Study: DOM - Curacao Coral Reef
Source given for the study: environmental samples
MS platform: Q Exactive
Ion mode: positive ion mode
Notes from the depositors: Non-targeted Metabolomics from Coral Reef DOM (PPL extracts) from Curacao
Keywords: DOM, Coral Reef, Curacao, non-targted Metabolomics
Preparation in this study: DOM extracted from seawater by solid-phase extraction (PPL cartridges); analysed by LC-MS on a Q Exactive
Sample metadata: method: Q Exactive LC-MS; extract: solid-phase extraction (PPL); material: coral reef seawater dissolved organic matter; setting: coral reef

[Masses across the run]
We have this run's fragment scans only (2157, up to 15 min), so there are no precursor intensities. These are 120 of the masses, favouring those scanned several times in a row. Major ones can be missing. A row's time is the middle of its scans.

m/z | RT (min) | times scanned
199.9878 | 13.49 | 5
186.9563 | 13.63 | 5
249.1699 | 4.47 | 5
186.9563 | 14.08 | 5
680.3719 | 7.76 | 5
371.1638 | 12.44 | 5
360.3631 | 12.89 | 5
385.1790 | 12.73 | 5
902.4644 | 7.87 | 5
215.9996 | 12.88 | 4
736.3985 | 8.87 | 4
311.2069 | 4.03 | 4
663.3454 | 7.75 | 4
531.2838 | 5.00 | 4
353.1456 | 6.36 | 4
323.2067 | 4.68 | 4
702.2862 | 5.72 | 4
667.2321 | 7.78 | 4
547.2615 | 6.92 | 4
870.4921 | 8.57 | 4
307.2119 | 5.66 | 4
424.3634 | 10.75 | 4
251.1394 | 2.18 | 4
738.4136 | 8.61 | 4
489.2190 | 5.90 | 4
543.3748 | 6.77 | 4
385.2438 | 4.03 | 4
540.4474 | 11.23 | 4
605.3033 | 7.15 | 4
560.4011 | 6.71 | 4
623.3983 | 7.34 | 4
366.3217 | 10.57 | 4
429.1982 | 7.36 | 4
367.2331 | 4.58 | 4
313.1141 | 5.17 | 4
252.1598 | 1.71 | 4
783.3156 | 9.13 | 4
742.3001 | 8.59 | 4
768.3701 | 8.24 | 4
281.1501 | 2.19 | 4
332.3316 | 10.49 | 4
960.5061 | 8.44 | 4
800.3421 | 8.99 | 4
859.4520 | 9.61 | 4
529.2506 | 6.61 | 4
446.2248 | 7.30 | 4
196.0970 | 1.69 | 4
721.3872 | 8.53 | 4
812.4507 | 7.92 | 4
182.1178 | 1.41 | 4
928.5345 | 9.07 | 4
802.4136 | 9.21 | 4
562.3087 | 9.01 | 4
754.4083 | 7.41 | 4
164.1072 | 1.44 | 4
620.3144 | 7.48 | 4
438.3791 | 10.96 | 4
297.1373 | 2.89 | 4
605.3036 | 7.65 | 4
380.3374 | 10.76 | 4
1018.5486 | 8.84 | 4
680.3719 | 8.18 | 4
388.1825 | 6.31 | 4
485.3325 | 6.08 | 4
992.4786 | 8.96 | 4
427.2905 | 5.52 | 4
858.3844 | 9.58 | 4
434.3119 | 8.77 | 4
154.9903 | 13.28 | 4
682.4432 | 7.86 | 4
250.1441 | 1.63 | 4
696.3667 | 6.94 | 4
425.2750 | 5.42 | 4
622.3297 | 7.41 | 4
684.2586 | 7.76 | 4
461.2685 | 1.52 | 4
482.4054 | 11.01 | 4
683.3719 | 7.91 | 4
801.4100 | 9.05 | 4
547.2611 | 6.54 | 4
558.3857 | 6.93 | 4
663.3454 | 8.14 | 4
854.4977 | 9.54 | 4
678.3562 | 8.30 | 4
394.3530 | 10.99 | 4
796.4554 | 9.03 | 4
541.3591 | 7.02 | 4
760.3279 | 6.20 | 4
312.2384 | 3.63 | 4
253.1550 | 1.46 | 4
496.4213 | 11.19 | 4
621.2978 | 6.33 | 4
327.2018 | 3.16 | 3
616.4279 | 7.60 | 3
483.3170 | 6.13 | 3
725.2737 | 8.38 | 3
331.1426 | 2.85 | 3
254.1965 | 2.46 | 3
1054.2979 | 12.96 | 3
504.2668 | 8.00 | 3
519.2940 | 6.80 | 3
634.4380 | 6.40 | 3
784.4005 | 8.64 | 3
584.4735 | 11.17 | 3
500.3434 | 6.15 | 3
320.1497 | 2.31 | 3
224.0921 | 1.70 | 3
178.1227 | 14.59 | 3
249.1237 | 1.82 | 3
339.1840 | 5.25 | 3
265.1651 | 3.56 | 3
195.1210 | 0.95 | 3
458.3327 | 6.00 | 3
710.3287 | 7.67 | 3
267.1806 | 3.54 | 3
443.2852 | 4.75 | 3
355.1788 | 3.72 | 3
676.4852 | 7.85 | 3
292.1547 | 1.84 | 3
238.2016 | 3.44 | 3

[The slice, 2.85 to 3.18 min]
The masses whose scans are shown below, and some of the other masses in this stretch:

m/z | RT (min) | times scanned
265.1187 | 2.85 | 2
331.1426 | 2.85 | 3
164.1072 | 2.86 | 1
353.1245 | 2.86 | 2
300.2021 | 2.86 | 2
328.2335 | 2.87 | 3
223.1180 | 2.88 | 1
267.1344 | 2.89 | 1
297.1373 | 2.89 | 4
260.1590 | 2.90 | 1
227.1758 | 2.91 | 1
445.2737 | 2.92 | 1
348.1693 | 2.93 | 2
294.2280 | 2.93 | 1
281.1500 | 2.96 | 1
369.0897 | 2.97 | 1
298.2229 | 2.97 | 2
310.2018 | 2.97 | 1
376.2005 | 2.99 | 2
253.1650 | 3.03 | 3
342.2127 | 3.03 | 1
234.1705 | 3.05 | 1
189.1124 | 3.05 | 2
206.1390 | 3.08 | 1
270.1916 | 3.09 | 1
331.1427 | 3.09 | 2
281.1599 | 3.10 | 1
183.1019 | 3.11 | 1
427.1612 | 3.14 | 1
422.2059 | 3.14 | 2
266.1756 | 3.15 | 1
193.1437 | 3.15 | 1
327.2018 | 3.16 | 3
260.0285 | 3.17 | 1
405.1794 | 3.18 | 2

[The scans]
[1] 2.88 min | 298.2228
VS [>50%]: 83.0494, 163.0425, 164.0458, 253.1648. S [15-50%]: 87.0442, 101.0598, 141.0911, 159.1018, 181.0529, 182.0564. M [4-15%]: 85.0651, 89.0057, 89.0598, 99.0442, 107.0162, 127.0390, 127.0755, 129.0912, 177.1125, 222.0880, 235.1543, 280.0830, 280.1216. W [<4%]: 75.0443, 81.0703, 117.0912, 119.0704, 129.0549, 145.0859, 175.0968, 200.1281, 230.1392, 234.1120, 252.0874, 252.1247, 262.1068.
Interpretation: Tentative composition C13H32NO6+. This scan alone may not settle the call.

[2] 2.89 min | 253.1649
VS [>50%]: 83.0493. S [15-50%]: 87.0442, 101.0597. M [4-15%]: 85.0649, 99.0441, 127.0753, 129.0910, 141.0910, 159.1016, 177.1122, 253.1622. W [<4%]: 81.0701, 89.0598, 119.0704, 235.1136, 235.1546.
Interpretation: The ion is C11H25O6+.
Peak assignments:
- 83.0493 = C5H7O+
- 85.0649 = C5H9O+
- 87.0442 = C4H7O2+
- 99.0441 = C5H7O2+
- 101.0597 = C5H9O2+
- 127.0753 = C7H11O2+
- 129.0910 = C7H13O2+
- 141.0910 = C8H13O2+
- 159.1016 = C8H15O3+
- 177.1122 = C8H17O4+
- 253.1622 = C11H25O6+ (precursor)

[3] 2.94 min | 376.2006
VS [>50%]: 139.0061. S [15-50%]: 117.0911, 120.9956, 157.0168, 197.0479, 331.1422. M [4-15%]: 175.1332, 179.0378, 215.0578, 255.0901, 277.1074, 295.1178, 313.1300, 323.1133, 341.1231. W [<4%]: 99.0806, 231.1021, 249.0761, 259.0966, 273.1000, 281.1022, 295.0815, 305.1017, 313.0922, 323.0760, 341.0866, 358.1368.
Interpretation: C14H34NO8S+; most likely C14H30O8S as [M+NH4]+. No structure assigned.
Peak assignments:
- 117.0911 = C6H13O2+
- 120.9956 = C3H5O3S+
- 139.0061 = C3H7O4S+
- 157.0168 = C3H9O5S+
- 175.1332 = C9H19O3+
- 179.0378 = C6H11O4S+
- 197.0479 = C6H13O5S+
- 215.0578 = C6H15O6S+
- 331.1422 = C12H27O8S+

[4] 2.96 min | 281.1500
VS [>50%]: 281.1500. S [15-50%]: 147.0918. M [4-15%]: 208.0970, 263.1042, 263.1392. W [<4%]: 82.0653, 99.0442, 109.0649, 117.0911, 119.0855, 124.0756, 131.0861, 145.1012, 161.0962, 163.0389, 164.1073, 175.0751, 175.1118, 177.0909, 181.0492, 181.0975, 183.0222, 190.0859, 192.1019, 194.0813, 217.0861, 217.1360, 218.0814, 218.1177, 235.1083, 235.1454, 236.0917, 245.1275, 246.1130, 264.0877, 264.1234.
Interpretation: The ion is C14H21N2O4+.
Peak assignments:
- 82.0653 = C5H8N+
- 117.0911 = C6H13O2+
- 119.0855 = C9H11+
- 124.0756 = C7H10NO+
- 147.0918 = C9H11N2+
- 163.0389 = C9H7O3+
- 175.0751 = C11H11O2+
- 181.0492 = C9H9O4+
- 192.1019 = C11H14NO2+
- 208.0970 = C11H14NO3+
- 218.1177 = C13H16NO2+
- 235.1083 = C12H15N2O3+
- 236.0917 = C12H14NO4+
- 246.1130 = C14H16NO3+
- 263.1392 = C14H19N2O3+
- 264.1234 = C14H18NO4+
- 281.1500 = C14H21N2O4+ (precursor)

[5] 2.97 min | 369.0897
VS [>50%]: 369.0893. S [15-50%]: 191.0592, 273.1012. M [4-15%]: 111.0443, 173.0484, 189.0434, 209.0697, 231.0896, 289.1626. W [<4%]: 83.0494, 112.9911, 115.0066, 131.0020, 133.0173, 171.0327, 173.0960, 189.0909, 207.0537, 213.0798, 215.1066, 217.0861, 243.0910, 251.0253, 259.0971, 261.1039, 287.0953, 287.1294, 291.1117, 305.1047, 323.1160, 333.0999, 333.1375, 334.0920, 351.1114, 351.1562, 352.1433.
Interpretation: Likely metal adduct ion.

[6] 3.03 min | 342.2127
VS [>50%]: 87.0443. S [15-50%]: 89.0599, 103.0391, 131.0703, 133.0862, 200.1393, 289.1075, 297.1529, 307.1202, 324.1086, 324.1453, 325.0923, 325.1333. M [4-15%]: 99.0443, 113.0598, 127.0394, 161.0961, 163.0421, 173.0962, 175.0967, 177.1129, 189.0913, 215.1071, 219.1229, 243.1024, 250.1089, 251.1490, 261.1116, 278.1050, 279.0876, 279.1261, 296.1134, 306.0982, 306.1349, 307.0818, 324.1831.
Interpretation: C14H32NO8+; most likely C14H28O8 as [M+NH4]+. No structure assigned.

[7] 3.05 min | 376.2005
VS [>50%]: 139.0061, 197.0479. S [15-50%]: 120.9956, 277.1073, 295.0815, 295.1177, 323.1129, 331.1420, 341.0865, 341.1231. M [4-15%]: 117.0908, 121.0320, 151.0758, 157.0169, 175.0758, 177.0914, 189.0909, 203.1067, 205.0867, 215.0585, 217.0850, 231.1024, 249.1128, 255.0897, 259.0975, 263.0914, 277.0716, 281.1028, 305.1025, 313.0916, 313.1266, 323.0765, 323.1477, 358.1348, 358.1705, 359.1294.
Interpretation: Reads as calcium adduct ion (CaC16H34NO6+).

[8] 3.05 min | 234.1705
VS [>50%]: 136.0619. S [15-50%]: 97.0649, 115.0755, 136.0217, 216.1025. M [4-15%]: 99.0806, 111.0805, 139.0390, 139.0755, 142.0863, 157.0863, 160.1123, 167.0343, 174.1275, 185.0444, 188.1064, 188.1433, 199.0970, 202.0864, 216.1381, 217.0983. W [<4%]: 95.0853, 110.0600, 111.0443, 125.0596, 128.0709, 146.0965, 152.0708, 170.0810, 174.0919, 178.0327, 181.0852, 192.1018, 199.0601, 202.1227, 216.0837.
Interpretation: Tentative composition C11H24NO4+. This ion alone may not settle the call.

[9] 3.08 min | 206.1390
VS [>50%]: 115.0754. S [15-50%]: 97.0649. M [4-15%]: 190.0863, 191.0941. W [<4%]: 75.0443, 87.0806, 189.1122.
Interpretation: C9H20NO4+; most likely C9H16O4 as [M+NH4]+. No structure assigned.
Peak assignments:
- 97.0649 = C6H9O+
- 115.0754 = C6H11O2+

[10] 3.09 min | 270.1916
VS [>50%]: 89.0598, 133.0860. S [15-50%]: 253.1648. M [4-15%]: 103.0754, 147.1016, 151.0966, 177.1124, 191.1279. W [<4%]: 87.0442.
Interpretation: C11H28NO6+; most likely C11H24O6 as [M+NH4]+. No structure assigned. Class: Organooxygen compounds.
Possible structures for C11H24O6 [M+NH4]+ (probability):
- CC(CO)OCCOCCOCCOCCO (in silico) (0.10)
- CC(O)COCCOCCOCCOCCO (0.10)
- 2,5,8,11,14-Pentaoxahexadecan-16-ol, COCCOCCOCCOCCOCCO (0.07)
- something else (0.73)
Peak assignments:
- 89.0598 = C4H9O2+
- 103.0754 = C5H11O2+
- 133.0860 = C6H13O3+
- 147.1016 = C7H15O3+
- 151.0966 = C6H15O4+
- 177.1124 = C8H17O4+
- 191.1279 = C9H19O4+
- 253.1648 = C11H25O6+

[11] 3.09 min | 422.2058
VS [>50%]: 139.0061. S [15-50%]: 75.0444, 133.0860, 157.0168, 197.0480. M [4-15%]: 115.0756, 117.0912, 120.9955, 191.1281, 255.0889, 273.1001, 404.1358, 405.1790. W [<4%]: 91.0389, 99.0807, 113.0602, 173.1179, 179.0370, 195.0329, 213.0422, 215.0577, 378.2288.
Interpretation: C15H36NO10S+; most likely C15H32O10S as [M+NH4]+. No structure assigned.
Peak assignments:
- 75.0444 = C3H7O2+
- 115.0756 = C6H11O2+
- 117.0912 = C6H13O2+
- 120.9955 = C3H5O3S+
- 133.0860 = C6H13O3+
- 139.0061 = C3H7O4S+
- 157.0168 = C3H9O5S+
- 191.1281 = C9H19O4+
- 197.0480 = C6H13O5S+
- 273.1001 = C9H21O7S+
- 405.1790 = C15H33O10S+

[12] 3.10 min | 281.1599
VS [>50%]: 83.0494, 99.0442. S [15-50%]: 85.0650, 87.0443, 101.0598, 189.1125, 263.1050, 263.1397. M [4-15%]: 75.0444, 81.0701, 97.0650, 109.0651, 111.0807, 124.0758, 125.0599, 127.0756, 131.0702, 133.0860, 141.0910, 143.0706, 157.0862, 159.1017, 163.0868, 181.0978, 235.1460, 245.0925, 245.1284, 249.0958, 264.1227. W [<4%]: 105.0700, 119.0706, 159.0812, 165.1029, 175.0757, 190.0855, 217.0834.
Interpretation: Small ions: 159.1017 C8H15O3+, 131.0702 C6H11O3+, 124.0758 C7H10NO+, 101.0598 C5H9O2+, 87.0443 C4H7O2+, 85.0650 C5H9O+, 81.0701 C6H9+, 75.0444 C3H7O2+. Formula candidates: C12H25O7+ 0.48. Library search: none.

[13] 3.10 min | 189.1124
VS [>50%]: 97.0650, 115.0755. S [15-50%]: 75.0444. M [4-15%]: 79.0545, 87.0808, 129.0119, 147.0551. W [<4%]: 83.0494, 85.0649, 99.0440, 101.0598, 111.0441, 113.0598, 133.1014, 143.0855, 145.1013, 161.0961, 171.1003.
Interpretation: Appears at about the same time as scan 9, and together they fit one molecule, C9H16O4, as [M+NH4]+ there and [M+H]+ here. So this ion is probably C9H17O4+.
Peak assignments:
- 75.0444 = C3H7O2+
- 79.0545 = C6H7+
- 87.0808 = C5H11O+
- 97.0650 = C6H9O+
- 115.0755 = C6H11O2+

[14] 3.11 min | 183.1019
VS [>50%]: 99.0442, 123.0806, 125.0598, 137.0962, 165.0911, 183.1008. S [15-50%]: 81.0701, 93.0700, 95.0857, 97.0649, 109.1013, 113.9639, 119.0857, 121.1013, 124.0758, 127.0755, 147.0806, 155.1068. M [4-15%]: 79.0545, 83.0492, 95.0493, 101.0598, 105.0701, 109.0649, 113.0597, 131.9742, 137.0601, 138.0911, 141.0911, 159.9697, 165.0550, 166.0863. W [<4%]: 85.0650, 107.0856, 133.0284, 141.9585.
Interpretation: The ion is C10H15O3+.
Peak assignments:
- 79.0545 = C6H7+
- 81.0701 = C6H9+
- 83.0492 = C5H7O+
- 93.0700 = C7H9+
- 95.0493 = C6H7O+
- 95.0857 = C7H11+
- 97.0649 = C6H9O+
- 99.0442 = C5H7O2+
- 101.0598 = C5H9O2+
- 105.0701 = C8H9+
- 109.0649 = C7H9O+
- 109.1013 = C8H13+
- 113.0597 = C6H9O2+
- 119.0857 = C9H11+
- 121.1013 = C9H13+
- 123.0806 = C8H11O+
- 125.0598 = C7H9O2+
- 127.0755 = C7H11O2+
- 137.0601 = C8H9O2+
- 137.0962 = C9H13O+
- 141.0911 = C8H13O2+
- 147.0806 = C10H11O+
- 155.1068 = C9H15O2+
- 165.0911 = C10H13O2+
- 183.1008 = C10H15O3+ (precursor)

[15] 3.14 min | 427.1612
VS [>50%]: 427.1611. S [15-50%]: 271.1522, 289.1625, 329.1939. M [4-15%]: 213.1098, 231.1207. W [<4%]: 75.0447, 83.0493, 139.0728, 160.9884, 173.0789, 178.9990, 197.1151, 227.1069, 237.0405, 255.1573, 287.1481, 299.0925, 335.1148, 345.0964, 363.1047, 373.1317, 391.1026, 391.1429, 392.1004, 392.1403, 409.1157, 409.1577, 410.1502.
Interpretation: Elutes with scan 11, and the two masses fit one molecule, C15H32O10S, as [M+NH4]+ there and [M+Na]+ here. The ion is then C15H32NaO10S+.
Peak assignments:
- 173.0789 = C6H14NaO4+
- 197.1151 = C9H18NaO3+
- 213.1098 = C9H18NaO4+
- 255.1573 = C12H24NaO4+
- 271.1522 = C12H24NaO5+
- 287.1481 = C14H23O6+
- 289.1625 = C12H26NaO6+
- 329.1939 = C15H30NaO6+
- 427.1611 = C15H32NaO10S+ (precursor)

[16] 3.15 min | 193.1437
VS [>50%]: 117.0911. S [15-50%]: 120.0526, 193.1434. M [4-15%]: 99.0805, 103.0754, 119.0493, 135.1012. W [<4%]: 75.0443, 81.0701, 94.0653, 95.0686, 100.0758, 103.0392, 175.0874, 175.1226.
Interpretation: C9H21O4+; most likely C9H20O4 as [M+H]+. No structure assigned. Class: Organooxygen compounds.
Possible structures for C9H20O4 [M+H]+ (probability):
- 3-[3-(3-hydroxypropoxy)propoxy]propan-1-ol, OCCCOCCCOCCCO (0.06)
- 1-[2-(2-hydroxypropoxy)propoxy]propan-2-ol, CC(O)COCC(C)OCC(C)O (0.06)
- 2-[2-(2-hydroxypropoxy)propoxy]propan-1-ol, CC(O)COC(C)COC(C)CO (0.04)
- 2-[1-(2-hydroxypropoxy)propan-2-yloxy]propan-1-ol, CC(O)COCC(C)OC(C)CO (0.04)
- something else (0.80)
Peak assignments:
- 99.0805 = C6H11O+
- 103.0754 = C5H11O2+
- 117.0911 = C6H13O2+
- 135.1012 = C6H15O3+
- 193.1434 = C9H21O4+ (precursor)

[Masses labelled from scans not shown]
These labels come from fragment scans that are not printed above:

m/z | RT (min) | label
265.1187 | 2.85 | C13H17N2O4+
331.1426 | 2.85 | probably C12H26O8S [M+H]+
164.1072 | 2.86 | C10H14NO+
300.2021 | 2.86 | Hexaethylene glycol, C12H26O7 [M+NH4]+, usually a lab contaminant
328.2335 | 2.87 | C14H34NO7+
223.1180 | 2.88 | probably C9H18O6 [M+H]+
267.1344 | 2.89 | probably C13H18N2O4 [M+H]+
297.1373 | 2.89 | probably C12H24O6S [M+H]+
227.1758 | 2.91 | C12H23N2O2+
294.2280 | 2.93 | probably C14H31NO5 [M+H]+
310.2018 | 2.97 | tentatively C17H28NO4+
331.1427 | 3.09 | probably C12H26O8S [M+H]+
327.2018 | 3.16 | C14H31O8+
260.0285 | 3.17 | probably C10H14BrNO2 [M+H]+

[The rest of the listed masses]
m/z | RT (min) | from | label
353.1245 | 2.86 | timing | probably [M+Na]+ of the molecule that gives 331.1426 (C12H26O8S)
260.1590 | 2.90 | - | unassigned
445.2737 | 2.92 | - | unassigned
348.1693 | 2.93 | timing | probably [M+NH4]+ of the molecule that gives 331.1426 (C12H26O8S)
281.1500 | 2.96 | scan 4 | C14H21N2O4+
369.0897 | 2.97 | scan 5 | probably a metal adduct ion
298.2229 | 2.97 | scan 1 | tentatively C13H32NO6+
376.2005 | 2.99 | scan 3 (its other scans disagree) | probably C14H30O8S [M+NH4]+
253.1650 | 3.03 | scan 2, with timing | probably [M+H]+ of the molecule that gives 270.1916 (C11H24O6), in a PEG-type series, so probably a contaminant
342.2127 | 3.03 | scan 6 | probably C14H28O8 [M+NH4]+
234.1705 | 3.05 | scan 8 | tentatively C11H24NO4+
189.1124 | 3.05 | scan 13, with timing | probably [M+H]+ of the molecule that gives 206.1390 (C9H16O4)
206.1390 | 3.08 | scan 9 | probably C9H16O4 [M+NH4]+
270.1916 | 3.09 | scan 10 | probably C11H24O6 [M+NH4]+, in a PEG-type series, so probably a contaminant
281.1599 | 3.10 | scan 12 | unassigned
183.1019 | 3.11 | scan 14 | C10H15O3+
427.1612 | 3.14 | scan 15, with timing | probably [M+Na]+ of the molecule that gives 422.2059 (C15H32O10S)
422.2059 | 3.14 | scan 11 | probably C15H32O10S [M+NH4]+
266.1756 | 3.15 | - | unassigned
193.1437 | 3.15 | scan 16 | probably C9H20O4 [M+H]+
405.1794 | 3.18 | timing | probably [M+H]+ of the molecule that gives 422.2059 (C15H32O10S)

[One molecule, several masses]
- At 2.85 min, 3 masses probably come from one molecule, C12H26O8S: 331.1426 [M+H]+, 353.1245 [M+Na]+ and 348.1693 [M+NH4]+.
- At 3.08 min, 2 masses probably come from one molecule, C9H16O4: 206.1390 [M+NH4]+ and 189.1124 [M+H]+.
- At 3.09 min, 2 masses probably come from one molecule, C11H24O6, in a PEG-type series, so probably a contaminant: 270.1916 [M+NH4]+ and 253.1650 [M+H]+.
- At 3.14 min, 3 masses probably come from one molecule, C15H32O10S: 422.2059 [M+NH4]+, 405.1794 [M+H]+ and 427.1612 [M+Na]+.